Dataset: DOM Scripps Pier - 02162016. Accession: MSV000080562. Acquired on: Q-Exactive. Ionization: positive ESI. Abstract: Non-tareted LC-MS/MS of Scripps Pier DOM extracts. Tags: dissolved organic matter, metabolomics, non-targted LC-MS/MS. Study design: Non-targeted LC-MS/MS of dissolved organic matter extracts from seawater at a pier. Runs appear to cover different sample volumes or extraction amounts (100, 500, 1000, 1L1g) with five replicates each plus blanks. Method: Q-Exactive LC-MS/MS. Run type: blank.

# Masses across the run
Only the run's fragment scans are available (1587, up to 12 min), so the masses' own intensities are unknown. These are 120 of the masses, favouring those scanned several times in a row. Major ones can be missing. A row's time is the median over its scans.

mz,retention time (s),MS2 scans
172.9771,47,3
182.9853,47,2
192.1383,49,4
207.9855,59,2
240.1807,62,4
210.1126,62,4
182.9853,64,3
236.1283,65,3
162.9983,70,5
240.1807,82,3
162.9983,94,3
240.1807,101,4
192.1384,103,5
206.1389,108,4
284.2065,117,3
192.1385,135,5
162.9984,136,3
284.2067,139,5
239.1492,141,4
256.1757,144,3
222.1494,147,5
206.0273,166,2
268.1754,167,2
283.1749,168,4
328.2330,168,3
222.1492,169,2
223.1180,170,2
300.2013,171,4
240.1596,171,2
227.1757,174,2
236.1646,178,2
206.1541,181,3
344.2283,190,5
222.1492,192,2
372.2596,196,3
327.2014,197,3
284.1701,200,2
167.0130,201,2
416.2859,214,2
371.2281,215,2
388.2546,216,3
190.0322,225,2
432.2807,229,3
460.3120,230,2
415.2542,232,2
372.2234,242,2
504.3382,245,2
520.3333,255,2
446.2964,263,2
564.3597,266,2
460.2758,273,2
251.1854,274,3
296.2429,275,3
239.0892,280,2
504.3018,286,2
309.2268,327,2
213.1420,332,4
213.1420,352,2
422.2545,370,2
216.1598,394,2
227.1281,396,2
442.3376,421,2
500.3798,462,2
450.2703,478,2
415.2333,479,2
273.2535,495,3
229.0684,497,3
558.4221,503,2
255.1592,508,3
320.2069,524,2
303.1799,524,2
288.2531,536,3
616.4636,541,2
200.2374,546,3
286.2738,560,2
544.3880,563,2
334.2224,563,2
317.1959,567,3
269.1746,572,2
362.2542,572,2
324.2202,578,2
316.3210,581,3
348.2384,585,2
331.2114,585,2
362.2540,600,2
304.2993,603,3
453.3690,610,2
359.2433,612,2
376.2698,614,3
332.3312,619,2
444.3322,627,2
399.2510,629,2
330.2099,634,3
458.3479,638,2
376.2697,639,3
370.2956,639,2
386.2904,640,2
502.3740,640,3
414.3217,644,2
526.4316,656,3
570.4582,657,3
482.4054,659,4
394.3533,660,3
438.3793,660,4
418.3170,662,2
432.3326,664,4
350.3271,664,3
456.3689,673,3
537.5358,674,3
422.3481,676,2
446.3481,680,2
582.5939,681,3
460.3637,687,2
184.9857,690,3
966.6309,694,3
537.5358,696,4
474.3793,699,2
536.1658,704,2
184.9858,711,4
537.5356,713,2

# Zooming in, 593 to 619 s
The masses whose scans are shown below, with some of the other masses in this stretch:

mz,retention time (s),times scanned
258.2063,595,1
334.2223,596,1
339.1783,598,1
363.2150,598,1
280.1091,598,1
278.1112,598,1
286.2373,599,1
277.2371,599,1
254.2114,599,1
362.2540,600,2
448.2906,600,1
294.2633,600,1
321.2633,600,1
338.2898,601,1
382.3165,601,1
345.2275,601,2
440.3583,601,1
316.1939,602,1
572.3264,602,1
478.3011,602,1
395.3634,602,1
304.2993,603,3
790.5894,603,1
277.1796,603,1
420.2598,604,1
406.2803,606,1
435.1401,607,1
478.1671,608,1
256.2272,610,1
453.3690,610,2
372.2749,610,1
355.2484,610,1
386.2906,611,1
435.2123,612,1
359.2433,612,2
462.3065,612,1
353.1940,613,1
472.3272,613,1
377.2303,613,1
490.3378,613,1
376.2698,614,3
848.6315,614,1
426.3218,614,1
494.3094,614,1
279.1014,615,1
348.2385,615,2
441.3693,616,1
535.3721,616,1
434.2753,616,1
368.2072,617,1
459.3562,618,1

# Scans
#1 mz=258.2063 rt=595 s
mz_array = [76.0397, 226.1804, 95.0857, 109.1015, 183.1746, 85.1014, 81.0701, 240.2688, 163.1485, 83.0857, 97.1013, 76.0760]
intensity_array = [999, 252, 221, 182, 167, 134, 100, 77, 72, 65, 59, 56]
Tentative: N-Lauroylglycine (C14H27NO3, [M+H]+), CCCCCCCCCCCC(=O)NCC(=O)O, or a close isomer. Branching and double-bond position are not determined by this spectrum.
Peaks: 76.0397: C2H6NO2+; 81.0701: C6H9+; 83.0857: C6H11+; 85.1014: C6H13+; 95.0857: C7H11+; 109.1015: C8H13+; 183.1746: C12H23O+ (loss of C2H5NO2)

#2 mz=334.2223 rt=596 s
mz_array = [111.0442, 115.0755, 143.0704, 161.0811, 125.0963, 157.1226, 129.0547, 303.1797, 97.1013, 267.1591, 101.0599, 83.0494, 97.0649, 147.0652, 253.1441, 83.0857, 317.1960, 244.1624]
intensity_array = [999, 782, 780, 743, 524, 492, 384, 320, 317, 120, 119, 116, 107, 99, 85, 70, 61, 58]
C16H32NO6+; most likely C16H28O6 as [M+NH4]+. No structure assigned. (p = 0.89). Likely class: Fatty Acyls. A better scan would help confirm this.
Peaks: 83.0494: C5H7O+; 83.0857: C6H11+; 97.0649: C6H9O+; 97.1013: C7H13+; 101.0599: C5H9O2+; 111.0442: C6H7O2+; 115.0755: C6H11O2+; 125.0963: C8H13O+; 129.0547: C6H9O3+; 143.0704: C7H11O3+; 147.0652: C6H11O4+; 157.1226: C9H17O2+; 161.0811: C7H13O4+; 253.1441: C14H21O4+; 267.1591: C15H23O4+; 303.1797: C15H27O6+ (loss of CH5N); 317.1960: C16H29O6+ (loss of NH3)

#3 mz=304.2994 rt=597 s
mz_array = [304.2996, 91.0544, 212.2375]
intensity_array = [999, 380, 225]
[M]+ of C21H38N: Benzododecinium, CCCCCCCCCCCC[N+](C)(C)Cc1ccccc1, or an isomer much like it. (p = 0.97). Likely class: Benzene and substituted derivatives.
Peaks: 91.0544: C7H7+; 212.2375: C14H30N+ (loss of C7H8); 304.2996: precursor

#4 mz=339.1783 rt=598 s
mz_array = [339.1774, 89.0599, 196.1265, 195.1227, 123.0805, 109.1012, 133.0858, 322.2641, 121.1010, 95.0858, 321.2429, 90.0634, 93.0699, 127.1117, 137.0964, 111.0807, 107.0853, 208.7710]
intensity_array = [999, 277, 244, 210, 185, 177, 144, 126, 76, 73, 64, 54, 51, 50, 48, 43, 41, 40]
Elutes with scan 2, and together they fit one molecule, C16H28O6, as [M+NH4]+ there and [M+Na]+ here. So this ion is probably C16H28NaO6+.
Peaks: 89.0599: C4H9O2+; 93.0699: C7H9+; 95.0858: C7H11+; 107.0853: C8H11+; 109.1012: C8H13+; 111.0807: C7H11O+; 121.1010: C9H13+; 123.0805: C8H11O+; 127.1117: C8H15O+; 133.0858: C6H13O3+; 137.0964: C9H13O+; 195.1227: C8H19O5+; 339.1774: precursor

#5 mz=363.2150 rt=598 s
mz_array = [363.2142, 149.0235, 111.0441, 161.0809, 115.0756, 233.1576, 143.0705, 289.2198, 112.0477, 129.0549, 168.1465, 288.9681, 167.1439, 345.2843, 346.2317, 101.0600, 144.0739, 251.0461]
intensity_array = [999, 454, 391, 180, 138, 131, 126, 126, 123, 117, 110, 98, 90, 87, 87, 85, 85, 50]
Tentative composition C19H32NaO5+. Another ion of the same compound would help confirm this. (p = 0.59).
Peaks: 101.0600: C5H9O2+; 111.0441: C6H7O2+; 115.0756: C6H11O2+; 129.0549: C6H9O3+; 143.0705: C7H11O3+; 149.0235: C8H5O3+; 161.0809: C7H13O4+; 167.1439: C11H19O+; 363.2142: precursor

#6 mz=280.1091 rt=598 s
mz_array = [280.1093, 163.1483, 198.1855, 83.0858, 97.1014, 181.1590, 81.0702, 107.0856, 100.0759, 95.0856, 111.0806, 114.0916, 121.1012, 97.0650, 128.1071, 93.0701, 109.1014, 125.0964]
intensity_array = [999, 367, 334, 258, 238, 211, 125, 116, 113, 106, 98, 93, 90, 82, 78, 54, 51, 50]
Tentative composition C12H25BrNO+. What was isolated is the M+2 isotope of that ion. (p = 0.52)

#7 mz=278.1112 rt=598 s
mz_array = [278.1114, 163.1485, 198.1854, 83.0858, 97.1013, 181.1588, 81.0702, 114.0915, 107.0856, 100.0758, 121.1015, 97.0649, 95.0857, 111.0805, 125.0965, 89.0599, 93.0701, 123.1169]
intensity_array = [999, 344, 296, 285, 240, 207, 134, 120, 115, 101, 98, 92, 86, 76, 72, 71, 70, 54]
C12H25BrNO+; most likely C12H24BrNO as [M+H]+. No structure assigned. (p = 0.70).
Structure candidates for C12H24BrNO [M+H]+, most likely first: 0.37 12-bromododecanamide, NC(=O)CCCCCCCCCCCBr; 0.63 none of these
Peaks: 81.0702: C6H9+; 83.0858: C6H11+; 93.0701: C7H9+; 95.0857: C7H11+; 97.0649: C6H9O+; 97.1013: C7H13+; 100.0758: C5H10NO+; 107.0856: C8H11+; 111.0805: C7H11O+; 114.0915: C6H12NO+; 121.1015: C9H13+; 123.1169: C9H15+; 125.0965: C8H13O+; 198.1854: C12H24NO+ (loss of HBr); 278.1114: precursor

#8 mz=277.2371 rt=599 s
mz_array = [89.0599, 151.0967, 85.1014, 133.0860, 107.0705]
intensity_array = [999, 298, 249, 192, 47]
[M+H]+ of C15H32O4, probably 2-[2-(2-nonoxyethoxy)ethoxy]ethanol, CCCCCCCCCOCCOCCOCCO. (p = 0.74).
Structure candidates for C15H32O4 [M+H]+, most likely first: 0.74 2-[2-(2-nonoxyethoxy)ethoxy]ethanol, CCCCCCCCCOCCOCCOCCO; 0.03 2-[2-[2-(2-methyloctoxy)ethoxy]ethoxy]ethanol, CCCCCCC(C)COCCOCCOCCO; 0.23 none of these
Peaks: 85.1014: C6H13+; 107.0705: C4H11O3+; 151.0967: C6H15O4+

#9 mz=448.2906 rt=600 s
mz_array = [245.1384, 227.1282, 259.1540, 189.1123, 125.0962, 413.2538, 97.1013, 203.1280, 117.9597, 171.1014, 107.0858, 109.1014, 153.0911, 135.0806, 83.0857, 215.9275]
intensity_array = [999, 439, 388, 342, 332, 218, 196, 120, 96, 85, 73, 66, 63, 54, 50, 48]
C22H42NO8+; most likely C22H38O8 as [M+NH4]+. No structure assigned. (p = 0.94).
Peaks: 83.0857: C6H11+; 97.1013: C7H13+; 107.0858: C8H11+; 109.1014: C8H13+; 125.0962: C8H13O+; 135.0806: C9H11O+; 153.0911: C9H13O2+; 171.1014: C9H15O3+; 189.1123: C9H17O4+; 203.1280: C10H19O4+; 227.1282: C12H19O4+; 245.1384: C12H21O5+; 259.1540: C13H23O5+; 413.2538: C22H37O7+ (loss of H2O + NH3)

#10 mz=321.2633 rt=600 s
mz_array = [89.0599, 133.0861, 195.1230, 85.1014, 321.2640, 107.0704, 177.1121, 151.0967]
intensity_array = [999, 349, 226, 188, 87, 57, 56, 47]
Ion formula C17H37O5+; adduct and structure open. (p = 1.00). Likely class: Organooxygen compounds.
Peaks: 85.1014: C6H13+; 107.0704: C4H11O3+; 151.0967: C6H15O4+; 195.1230: C8H19O5+; 321.2640: precursor

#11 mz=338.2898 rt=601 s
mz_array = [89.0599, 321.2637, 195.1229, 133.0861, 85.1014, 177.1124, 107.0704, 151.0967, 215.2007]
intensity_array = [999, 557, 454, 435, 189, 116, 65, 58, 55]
C17H40NO5+; most likely C17H36O5 as [M+NH4]+. No structure assigned. (p = 1.00). Likely class: Organooxygen compounds.
Structure candidates for C17H36O5 [M+NH4]+, most likely first: 0.34 2-[2-[2-(2-nonoxyethoxy)ethoxy]ethoxy]ethanol, CCCCCCCCCOCCOCCOCCOCCO; 0.06 2-[2-[2-[2-(7-methyloctoxy)ethoxy]ethoxy]ethoxy]ethanol, CC(C)CCCCCCOCCOCCOCCOCCO; 0.60 none of these
Peaks: 85.1014: C6H13+; 107.0704: C4H11O3+; 151.0967: C6H15O4+; 195.1229: C8H19O5+; 321.2637: C17H37O5+ (loss of NH3)

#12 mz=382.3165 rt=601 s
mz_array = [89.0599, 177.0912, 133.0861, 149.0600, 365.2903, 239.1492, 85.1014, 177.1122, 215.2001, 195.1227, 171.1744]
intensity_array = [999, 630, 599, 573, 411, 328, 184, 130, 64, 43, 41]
C19H44NO6+; most likely C19H40O6 as [M+NH4]+. No structure assigned. (p = 0.96).
Peaks: 85.1014: C6H13+; 89.0599: C4H9O2+; 133.0861: C6H13O3+; 171.1744: C11H23O+; 177.1122: C8H17O4+; 195.1227: C8H19O5+; 239.1492: C10H23O6+; 365.2903: C19H41O6+ (loss of NH3)

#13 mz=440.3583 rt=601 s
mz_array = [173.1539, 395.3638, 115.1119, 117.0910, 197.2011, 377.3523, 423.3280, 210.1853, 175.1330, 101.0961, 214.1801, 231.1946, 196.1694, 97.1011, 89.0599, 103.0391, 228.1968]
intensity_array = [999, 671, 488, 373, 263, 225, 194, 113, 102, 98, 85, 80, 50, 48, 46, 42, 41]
C22H50NO7+; most likely C22H46O7 as [M+NH4]+. No structure assigned. (p = 0.93). Likely class: Organooxygen compounds.
Structure candidates for C22H46O7 [M+NH4]+, most likely first: 0.08 CCCCOCC(C)OCC(C)OCC(C)OCC(C)OCC(C)OCC(C)O; 0.03 CC(C)COC(C)COC(C)COC(C)COC(C)COC(C)COC(C)CO; 0.89 none of these
Peaks: 89.0599: C4H9O2+; 97.1011: C7H13+; 101.0961: C6H13O+; 103.0391: C4H7O3+; 115.1119: C7H15O+; 117.0910: C6H13O2+; 173.1539: C10H21O2+; 175.1330: C9H19O3+; 196.1694: C12H22NO+; 210.1853: C13H24NO+; 214.1801: C12H24NO2+; 228.1968: C13H26NO2+

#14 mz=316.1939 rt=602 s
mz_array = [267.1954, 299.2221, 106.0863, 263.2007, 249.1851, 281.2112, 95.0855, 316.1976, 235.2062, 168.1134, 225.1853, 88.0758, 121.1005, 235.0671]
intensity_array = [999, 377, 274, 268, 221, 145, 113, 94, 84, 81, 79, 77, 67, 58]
C16H30NO3S+; most likely C16H29NO3S as [M+H]+. No structure assigned. A better scan would help confirm this. (p = 0.72).
Peaks: 88.0758: C4H10NO+; 95.0855: C7H11+; 106.0863: C4H12NO2+; 121.1005: C9H13+; 225.1853: C14H25O2+ (loss of C2H5NOS); 235.2062: C16H27O+ (loss of H3NO2S); 249.1851: C16H25O2+; 267.1954: C16H27O3+ (loss of H3NS); 316.1976: precursor

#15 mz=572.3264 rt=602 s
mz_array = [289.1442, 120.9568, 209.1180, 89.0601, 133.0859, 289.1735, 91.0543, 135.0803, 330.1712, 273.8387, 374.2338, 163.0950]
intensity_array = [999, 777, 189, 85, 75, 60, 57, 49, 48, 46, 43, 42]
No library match. No confident formula. By mass alone: 133.0859 C6H13O3+, 91.0543 C7H7+, 89.0601 C4H9O2+.

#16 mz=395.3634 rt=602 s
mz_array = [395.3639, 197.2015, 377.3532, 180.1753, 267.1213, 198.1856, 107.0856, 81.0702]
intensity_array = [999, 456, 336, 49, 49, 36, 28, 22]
Tentative composition C24H47N2O2+. (p = 0.78).
Peaks: 81.0702: C6H9+; 107.0856: C8H11+; 180.1753: C12H22N+; 197.2015: C12H25N2+; 198.1856: C12H24NO+; 377.3532: C24H45N2O+ (loss of H2O); 395.3639: precursor

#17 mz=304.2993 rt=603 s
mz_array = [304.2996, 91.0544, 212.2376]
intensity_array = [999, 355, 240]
[M]+ of C21H38N: Benzododecinium, CCCCCCCCCCCC[N+](C)(C)Cc1ccccc1, or an isomer much like it. (p = 0.97). Likely class: Benzene and substituted derivatives.
Peaks: 91.0544: C7H7+; 212.2376: C14H30N+ (loss of C7H8); 304.2996: precursor

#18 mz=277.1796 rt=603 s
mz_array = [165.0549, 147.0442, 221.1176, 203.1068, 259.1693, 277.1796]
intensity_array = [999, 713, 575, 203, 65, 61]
Ion formula C17H25O3+; adduct and structure open. (p = 1.00). Likely class: Cinnamic acids and derivatives.
Peaks: 147.0442: C9H7O2+; 165.0549: C9H9O3+; 203.1068: C13H15O2+ (loss of C4H10O); 221.1176: C13H17O3+ (loss of C4H8); 259.1693: C17H23O2+ (loss of H2O); 277.1796: precursor

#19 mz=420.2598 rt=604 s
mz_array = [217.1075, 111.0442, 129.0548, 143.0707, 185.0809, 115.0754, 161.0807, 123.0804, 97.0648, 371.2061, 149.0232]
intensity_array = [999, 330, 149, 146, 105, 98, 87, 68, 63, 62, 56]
C20H38NO8+; most likely C20H34O8 as [M+NH4]+. No structure assigned. (p = 0.92).
Peaks: 97.0648: C6H9O+; 111.0442: C6H7O2+; 115.0754: C6H11O2+; 123.0804: C8H11O+; 129.0548: C6H9O3+; 143.0707: C7H11O3+; 149.0232: C8H5O3+; 161.0807: C7H13O4+; 185.0809: C9H13O4+; 217.1075: C10H17O5+; 371.2061: C19H31O7+

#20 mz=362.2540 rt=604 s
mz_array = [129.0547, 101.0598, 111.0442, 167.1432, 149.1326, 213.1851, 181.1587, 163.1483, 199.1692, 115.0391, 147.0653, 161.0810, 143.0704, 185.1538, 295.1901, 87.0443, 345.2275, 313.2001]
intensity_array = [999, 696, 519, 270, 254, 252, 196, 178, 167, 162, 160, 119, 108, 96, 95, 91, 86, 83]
C18H36NO6+; most likely C18H32O6 as [M+NH4]+. No structure assigned. (p = 0.99). Likely class: Fatty Acyls.
Peaks: 87.0443: C4H7O2+; 101.0598: C5H9O2+; 111.0442: C6H7O2+; 115.0391: C5H7O3+; 129.0547: C6H9O3+; 143.0704: C7H11O3+; 147.0653: C6H11O4+; 149.1326: C11H17+; 161.0810: C7H13O4+; 163.1483: C12H19+; 167.1432: C11H19O+; 181.1587: C12H21O+; 185.1538: C11H21O2+; 199.1692: C12H23O2+; 213.1851: C13H25O2+; 295.1901: C17H27O4+; 345.2275: C18H33O6+ (loss of NH3)

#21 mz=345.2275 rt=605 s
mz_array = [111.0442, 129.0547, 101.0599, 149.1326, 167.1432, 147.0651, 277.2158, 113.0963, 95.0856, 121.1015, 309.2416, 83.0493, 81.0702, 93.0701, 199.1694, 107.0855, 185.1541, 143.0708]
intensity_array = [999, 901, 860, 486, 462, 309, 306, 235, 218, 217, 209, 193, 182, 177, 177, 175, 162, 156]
Appears at about the same time as scan 20, and the two masses fit one molecule, C18H32O6, as [M+NH4]+ there and [M+H]+ here. So this ion is probably C18H33O6+.
Structure candidates for C18H32O6 [M+H]+, most likely first: 0.12 O=C(O)CCCCCCCCCCCOC(=O)CCCCC(=O)O (in silico); 0.88 none of these
Peaks: 81.0702: C6H9+; 83.0493: C5H7O+; 93.0701: C7H9+; 95.0856: C7H11+; 101.0599: C5H9O2+; 107.0855: C8H11+; 111.0442: C6H7O2+; 113.0963: C7H13O+; 121.1015: C9H13+; 129.0547: C6H9O3+; 143.0708: C7H11O3+; 147.0651: C6H11O4+; 149.1326: C11H17+; 167.1432: C11H19O+; 185.1541: C11H21O2+; 199.1694: C12H23O2+

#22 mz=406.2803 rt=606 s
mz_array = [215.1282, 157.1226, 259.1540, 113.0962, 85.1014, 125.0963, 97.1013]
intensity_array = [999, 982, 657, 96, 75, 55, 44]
C20H40NO7+; most likely C20H36O7 as [M+NH4]+. No structure assigned. (p = 0.99).
Peaks: 85.1014: C6H13+; 97.1013: C7H13+; 113.0962: C7H13O+; 125.0963: C8H13O+; 157.1226: C9H17O2+; 215.1282: C11H19O4+; 259.1540: C13H23O5+

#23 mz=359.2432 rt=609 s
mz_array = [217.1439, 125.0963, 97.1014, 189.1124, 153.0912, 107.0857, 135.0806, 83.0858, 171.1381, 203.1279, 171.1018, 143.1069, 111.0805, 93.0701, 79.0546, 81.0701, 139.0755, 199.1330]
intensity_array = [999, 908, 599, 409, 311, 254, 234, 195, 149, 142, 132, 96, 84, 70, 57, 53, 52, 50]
C19H35O6+; most likely C19H34O6 as [M+H]+. No structure assigned. (p = 0.97). Likely class: Fatty Acyls.
Structure candidates for C19H34O6 [M+H]+, most likely first: 0.15 CCOC(=O)CCCCCCCC(=O)OCCCCCCCC(=O)O (in silico); 0.04 CCOC(=O)CCCCCCCOC(=O)CCCCCCCC(=O)O (in silico); 0.81 none of these
Peaks: 79.0546: C6H7+; 81.0701: C6H9+; 83.0858: C6H11+; 93.0701: C7H9+; 97.1014: C7H13+; 107.0857: C8H11+; 111.0805: C7H11O+; 125.0963: C8H13O+; 135.0806: C9H11O+; 139.0755: C8H11O2+; 143.1069: C8H15O2+; 153.0912: C9H13O2+; 171.1018: C9H15O3+; 171.1381: C10H19O2+; 189.1124: C9H17O4+; 199.1330: C11H19O3+; 203.1279: C10H19O4+; 217.1439: C11H21O4+

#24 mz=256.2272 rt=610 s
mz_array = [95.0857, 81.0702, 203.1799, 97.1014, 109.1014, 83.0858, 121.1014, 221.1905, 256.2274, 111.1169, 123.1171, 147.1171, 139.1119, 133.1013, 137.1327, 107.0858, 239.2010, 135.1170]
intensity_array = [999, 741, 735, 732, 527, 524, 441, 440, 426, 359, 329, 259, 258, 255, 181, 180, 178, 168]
Ion formula C15H30NO2+; adduct and structure open. (p = 0.99).
Peaks: 81.0702: C6H9+; 83.0858: C6H11+; 95.0857: C7H11+; 97.1014: C7H13+; 107.0858: C8H11+; 109.1014: C8H13+; 111.1169: C8H15+; 121.1014: C9H13+; 123.1171: C9H15+; 133.1013: C10H13+; 135.1170: C10H15+; 137.1327: C10H17+; 139.1119: C9H15O+; 203.1799: C15H23+ (loss of 2 H2O + NH3); 221.1905: C15H25O+ (loss of H2O + NH3); 239.2010: C15H27O2+ (loss of NH3); 256.2274: precursor

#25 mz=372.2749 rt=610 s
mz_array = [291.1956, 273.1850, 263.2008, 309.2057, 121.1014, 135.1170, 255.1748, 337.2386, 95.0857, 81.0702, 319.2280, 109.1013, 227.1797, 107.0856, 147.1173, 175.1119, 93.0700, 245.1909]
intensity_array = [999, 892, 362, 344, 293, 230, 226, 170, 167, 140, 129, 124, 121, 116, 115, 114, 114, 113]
C20H38NO5+; most likely C20H34O5 as [M+NH4]+. No structure assigned. (p = 0.99).
Peaks: 81.0702: C6H9+; 93.0700: C7H9+; 95.0857: C7H11+; 107.0856: C8H11+; 109.1013: C8H13+; 121.1014: C9H13+; 135.1170: C10H15+; 147.1173: C11H15+; 175.1119: C12H15O+; 227.1797: C17H23+; 245.1909: C17H25O+; 255.1748: C18H23O+; 263.2008: C17H27O2+; 273.1850: C18H25O2+; 291.1956: C18H27O3+; 309.2057: C18H29O4+; 319.2280: C20H31O3+ (loss of 2 H2O + NH3); 337.2386: C20H33O4+ (loss of H2O + NH3)

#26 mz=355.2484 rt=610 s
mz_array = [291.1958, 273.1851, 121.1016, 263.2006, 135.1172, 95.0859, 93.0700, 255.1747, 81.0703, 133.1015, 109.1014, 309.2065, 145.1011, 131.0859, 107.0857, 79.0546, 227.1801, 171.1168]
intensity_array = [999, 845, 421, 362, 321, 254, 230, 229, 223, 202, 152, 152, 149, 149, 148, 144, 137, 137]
Appears at about the same time as scan 25, and the two masses fit one molecule, C20H34O5, as [M+NH4]+ there and [M+H]+ here. That would make the ion C20H35O5+.
Peaks: 79.0546: C6H7+; 81.0703: C6H9+; 93.0700: C7H9+; 95.0859: C7H11+; 107.0857: C8H11+; 109.1014: C8H13+; 121.1016: C9H13+; 131.0859: C10H11+; 133.1015: C10H13+; 135.1172: C10H15+; 145.1011: C11H13+; 171.1168: C13H15+; 227.1801: C17H23+; 255.1747: C18H23O+; 263.2006: C17H27O2+ (loss of C3H8O3); 273.1851: C18H25O2+; 291.1958: C18H27O3+; 309.2065: C18H29O4+ (loss of C2H6O)

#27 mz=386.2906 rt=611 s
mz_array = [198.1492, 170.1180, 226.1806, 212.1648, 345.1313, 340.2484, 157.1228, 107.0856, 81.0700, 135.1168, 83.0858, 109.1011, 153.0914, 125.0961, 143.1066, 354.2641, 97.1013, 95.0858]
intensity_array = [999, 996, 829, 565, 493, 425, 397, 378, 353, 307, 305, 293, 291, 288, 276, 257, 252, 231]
C21H40NO5+; most likely C21H39NO5 as [M+H]+. No structure assigned. (p = 0.72).
Peaks: 81.0700: C6H9+; 83.0858: C6H11+; 95.0858: C7H11+; 97.1013: C7H13+; 107.0856: C8H11+; 109.1011: C8H13+; 125.0961: C8H13O+; 135.1168: C10H15+; 143.1066: C8H15O2+; 153.0914: C9H13O2+; 157.1228: C9H17O2+; 170.1180: C9H16NO2+; 198.1492: C11H20NO2+; 212.1648: C12H22NO2+; 226.1806: C13H24NO2+; 340.2484: C19H34NO4+ (loss of C2H6O); 354.2641: C20H36NO4+ (loss of CH4O)

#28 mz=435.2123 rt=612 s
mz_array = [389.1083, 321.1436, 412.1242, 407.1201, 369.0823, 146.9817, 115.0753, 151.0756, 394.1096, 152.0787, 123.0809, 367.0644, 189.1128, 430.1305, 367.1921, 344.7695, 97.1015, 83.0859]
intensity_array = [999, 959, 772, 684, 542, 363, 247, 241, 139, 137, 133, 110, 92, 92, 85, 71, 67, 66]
Ion formula C18H37NaO8P+; adduct and structure open. A better scan would help confirm this. Much of the strong signal is not assigned to this ion.

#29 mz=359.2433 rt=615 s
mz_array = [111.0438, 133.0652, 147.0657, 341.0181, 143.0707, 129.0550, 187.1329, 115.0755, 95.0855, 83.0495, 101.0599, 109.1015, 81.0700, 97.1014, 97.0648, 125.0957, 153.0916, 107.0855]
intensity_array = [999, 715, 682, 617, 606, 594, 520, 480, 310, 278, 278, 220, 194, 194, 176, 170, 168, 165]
C19H35O6+; most likely C19H34O6 as [M+H]+. No structure assigned. (p = 0.88). Likely class: Fatty Acyls. A better scan would help confirm this.
Peaks: 81.0700: C6H9+; 83.0495: C5H7O+; 95.0855: C7H11+; 97.0648: C6H9O+; 97.1014: C7H13+; 101.0599: C5H9O2+; 107.0855: C8H11+; 109.1015: C8H13+; 111.0438: C6H7O2+; 115.0755: C6H11O2+; 125.0957: C8H13O+; 129.0550: C6H9O3+; 133.0652: C9H9O+; 143.0707: C7H11O3+; 147.0657: C6H11O4+; 153.0916: C9H13O2+; 187.1329: C10H19O3+

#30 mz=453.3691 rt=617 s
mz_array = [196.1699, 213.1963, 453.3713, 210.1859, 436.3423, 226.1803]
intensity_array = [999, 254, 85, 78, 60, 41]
C26H49N2O4+; most likely C26H48N2O4 as [M+H]+. No structure assigned. (p = 0.87).
Peaks: 196.1699: C12H22NO+; 210.1859: C13H24NO+; 213.1963: C12H25N2O+; 226.1803: C13H24NO2+; 436.3423: C26H46NO4+ (loss of NH3); 453.3713: precursor

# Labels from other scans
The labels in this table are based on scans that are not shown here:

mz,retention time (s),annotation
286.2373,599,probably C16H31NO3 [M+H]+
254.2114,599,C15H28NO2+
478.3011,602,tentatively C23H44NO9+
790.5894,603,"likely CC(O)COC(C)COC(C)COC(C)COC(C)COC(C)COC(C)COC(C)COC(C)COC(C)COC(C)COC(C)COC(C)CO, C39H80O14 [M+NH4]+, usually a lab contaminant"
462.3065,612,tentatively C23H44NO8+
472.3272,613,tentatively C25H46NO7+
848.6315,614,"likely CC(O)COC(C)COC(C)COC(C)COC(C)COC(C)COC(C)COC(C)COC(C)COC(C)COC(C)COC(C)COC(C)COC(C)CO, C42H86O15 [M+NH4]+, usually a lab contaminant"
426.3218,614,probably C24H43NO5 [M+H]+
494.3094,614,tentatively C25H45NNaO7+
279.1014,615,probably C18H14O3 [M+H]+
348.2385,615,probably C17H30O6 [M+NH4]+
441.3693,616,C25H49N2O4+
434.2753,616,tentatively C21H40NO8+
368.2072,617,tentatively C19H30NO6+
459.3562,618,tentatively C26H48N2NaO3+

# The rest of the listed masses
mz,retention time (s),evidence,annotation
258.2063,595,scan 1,"tentatively N-Lauroylglycine or an isomer, C14H27NO3 [M+H]+"
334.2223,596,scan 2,probably C16H28O6 [M+NH4]+
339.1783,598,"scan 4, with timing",probably [M+Na]+ of the molecule that gives 334.2223 (C16H28O6)
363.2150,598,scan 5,tentatively C19H32NaO5+
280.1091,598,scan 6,perhaps an isotope peak of C12H25BrNO+
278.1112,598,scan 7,probably C12H24BrNO [M+H]+
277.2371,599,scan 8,"likely 2-[2-(2-nonoxyethoxy)ethoxy]ethanol, C15H32O4 [M+H]+, usually a lab contaminant"
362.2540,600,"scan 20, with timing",probably [M+NH4]+ of the molecule that gives 345.2275 (C18H32O6)
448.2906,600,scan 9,probably C22H38O8 [M+NH4]+
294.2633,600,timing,"probably [M+NH4]+ of the molecule that gives 277.2371 (likely 2-[2-(2-nonoxyethoxy)ethoxy]ethanol), usually a lab contaminant"
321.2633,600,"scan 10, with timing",probably [M+H]+ of the molecule that gives 338.2898 (C17H36O5)
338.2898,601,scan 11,probably C17H36O5 [M+NH4]+
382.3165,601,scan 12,probably C19H40O6 [M+NH4]+
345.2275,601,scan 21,probably C18H32O6 [M+H]+
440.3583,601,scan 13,probably C22H46O7 [M+NH4]+
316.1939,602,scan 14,probably C16H29NO3S [M+H]+
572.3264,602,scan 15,unknown
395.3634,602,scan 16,tentatively C24H47N2O2+
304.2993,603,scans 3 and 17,"Benzododecinium or an isomer, C21H38N [M]+, usually a lab contaminant"
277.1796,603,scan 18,C17H25O3+
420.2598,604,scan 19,probably C20H34O8 [M+NH4]+
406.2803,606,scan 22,probably C20H36O7 [M+NH4]+
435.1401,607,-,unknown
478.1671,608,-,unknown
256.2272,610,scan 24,C15H30NO2+
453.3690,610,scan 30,probably C26H48N2O4 [M+H]+
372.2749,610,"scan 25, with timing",probably [M+NH4]+ of the molecule that gives 355.2484 (C20H34O5)
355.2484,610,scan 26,probably C20H34O5 [M+H]+
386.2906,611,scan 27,probably C21H39NO5 [M+H]+
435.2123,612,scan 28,probably C18H37NaO8P+ (the spectrum may be mixed)
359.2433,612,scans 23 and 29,probably C19H34O6 [M+H]+
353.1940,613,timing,probably [M+Na]+ of the molecule that gives 348.2385 (C17H30O6)
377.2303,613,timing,probably [M+Na]+ of the molecule that gives 355.2484 (C20H34O5)
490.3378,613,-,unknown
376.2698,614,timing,probably [M+NH4]+ of the molecule that gives 359.2433 (C19H34O6)
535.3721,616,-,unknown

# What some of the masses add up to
- At 596 s, 2 masses probably come from one molecule, C16H28O6: 334.2223 [M+NH4]+ and 339.1783 [M+Na]+.
- At 599 s, 2 masses probably come from one molecule, likely 2-[2-(2-nonoxyethoxy)ethoxy]ethanol (C15H32O4), usually a lab contaminant: 277.2371 [M+H]+ and 294.2633 [M+NH4]+.
- At 601 s, 2 masses probably come from one molecule, C17H36O5: 338.2898 [M+NH4]+ and 321.2633 [M+H]+.
- At 601 s, 2 masses probably come from one molecule, C18H32O6: 345.2275 [M+H]+ and 362.2540 [M+NH4]+.
- At 610 s, 3 masses probably come from one molecule, C20H34O5: 355.2484 [M+H]+, 377.2303 [M+Na]+ and 372.2749 [M+NH4]+.
- At 612 s, 2 masses probably come from one molecule, C19H34O6: 359.2433 [M+H]+ and 376.2698 [M+NH4]+.
- At 615 s, 2 masses probably come from one molecule, C17H30O6: 348.2385 [M+NH4]+ and 353.1940 [M+Na]+.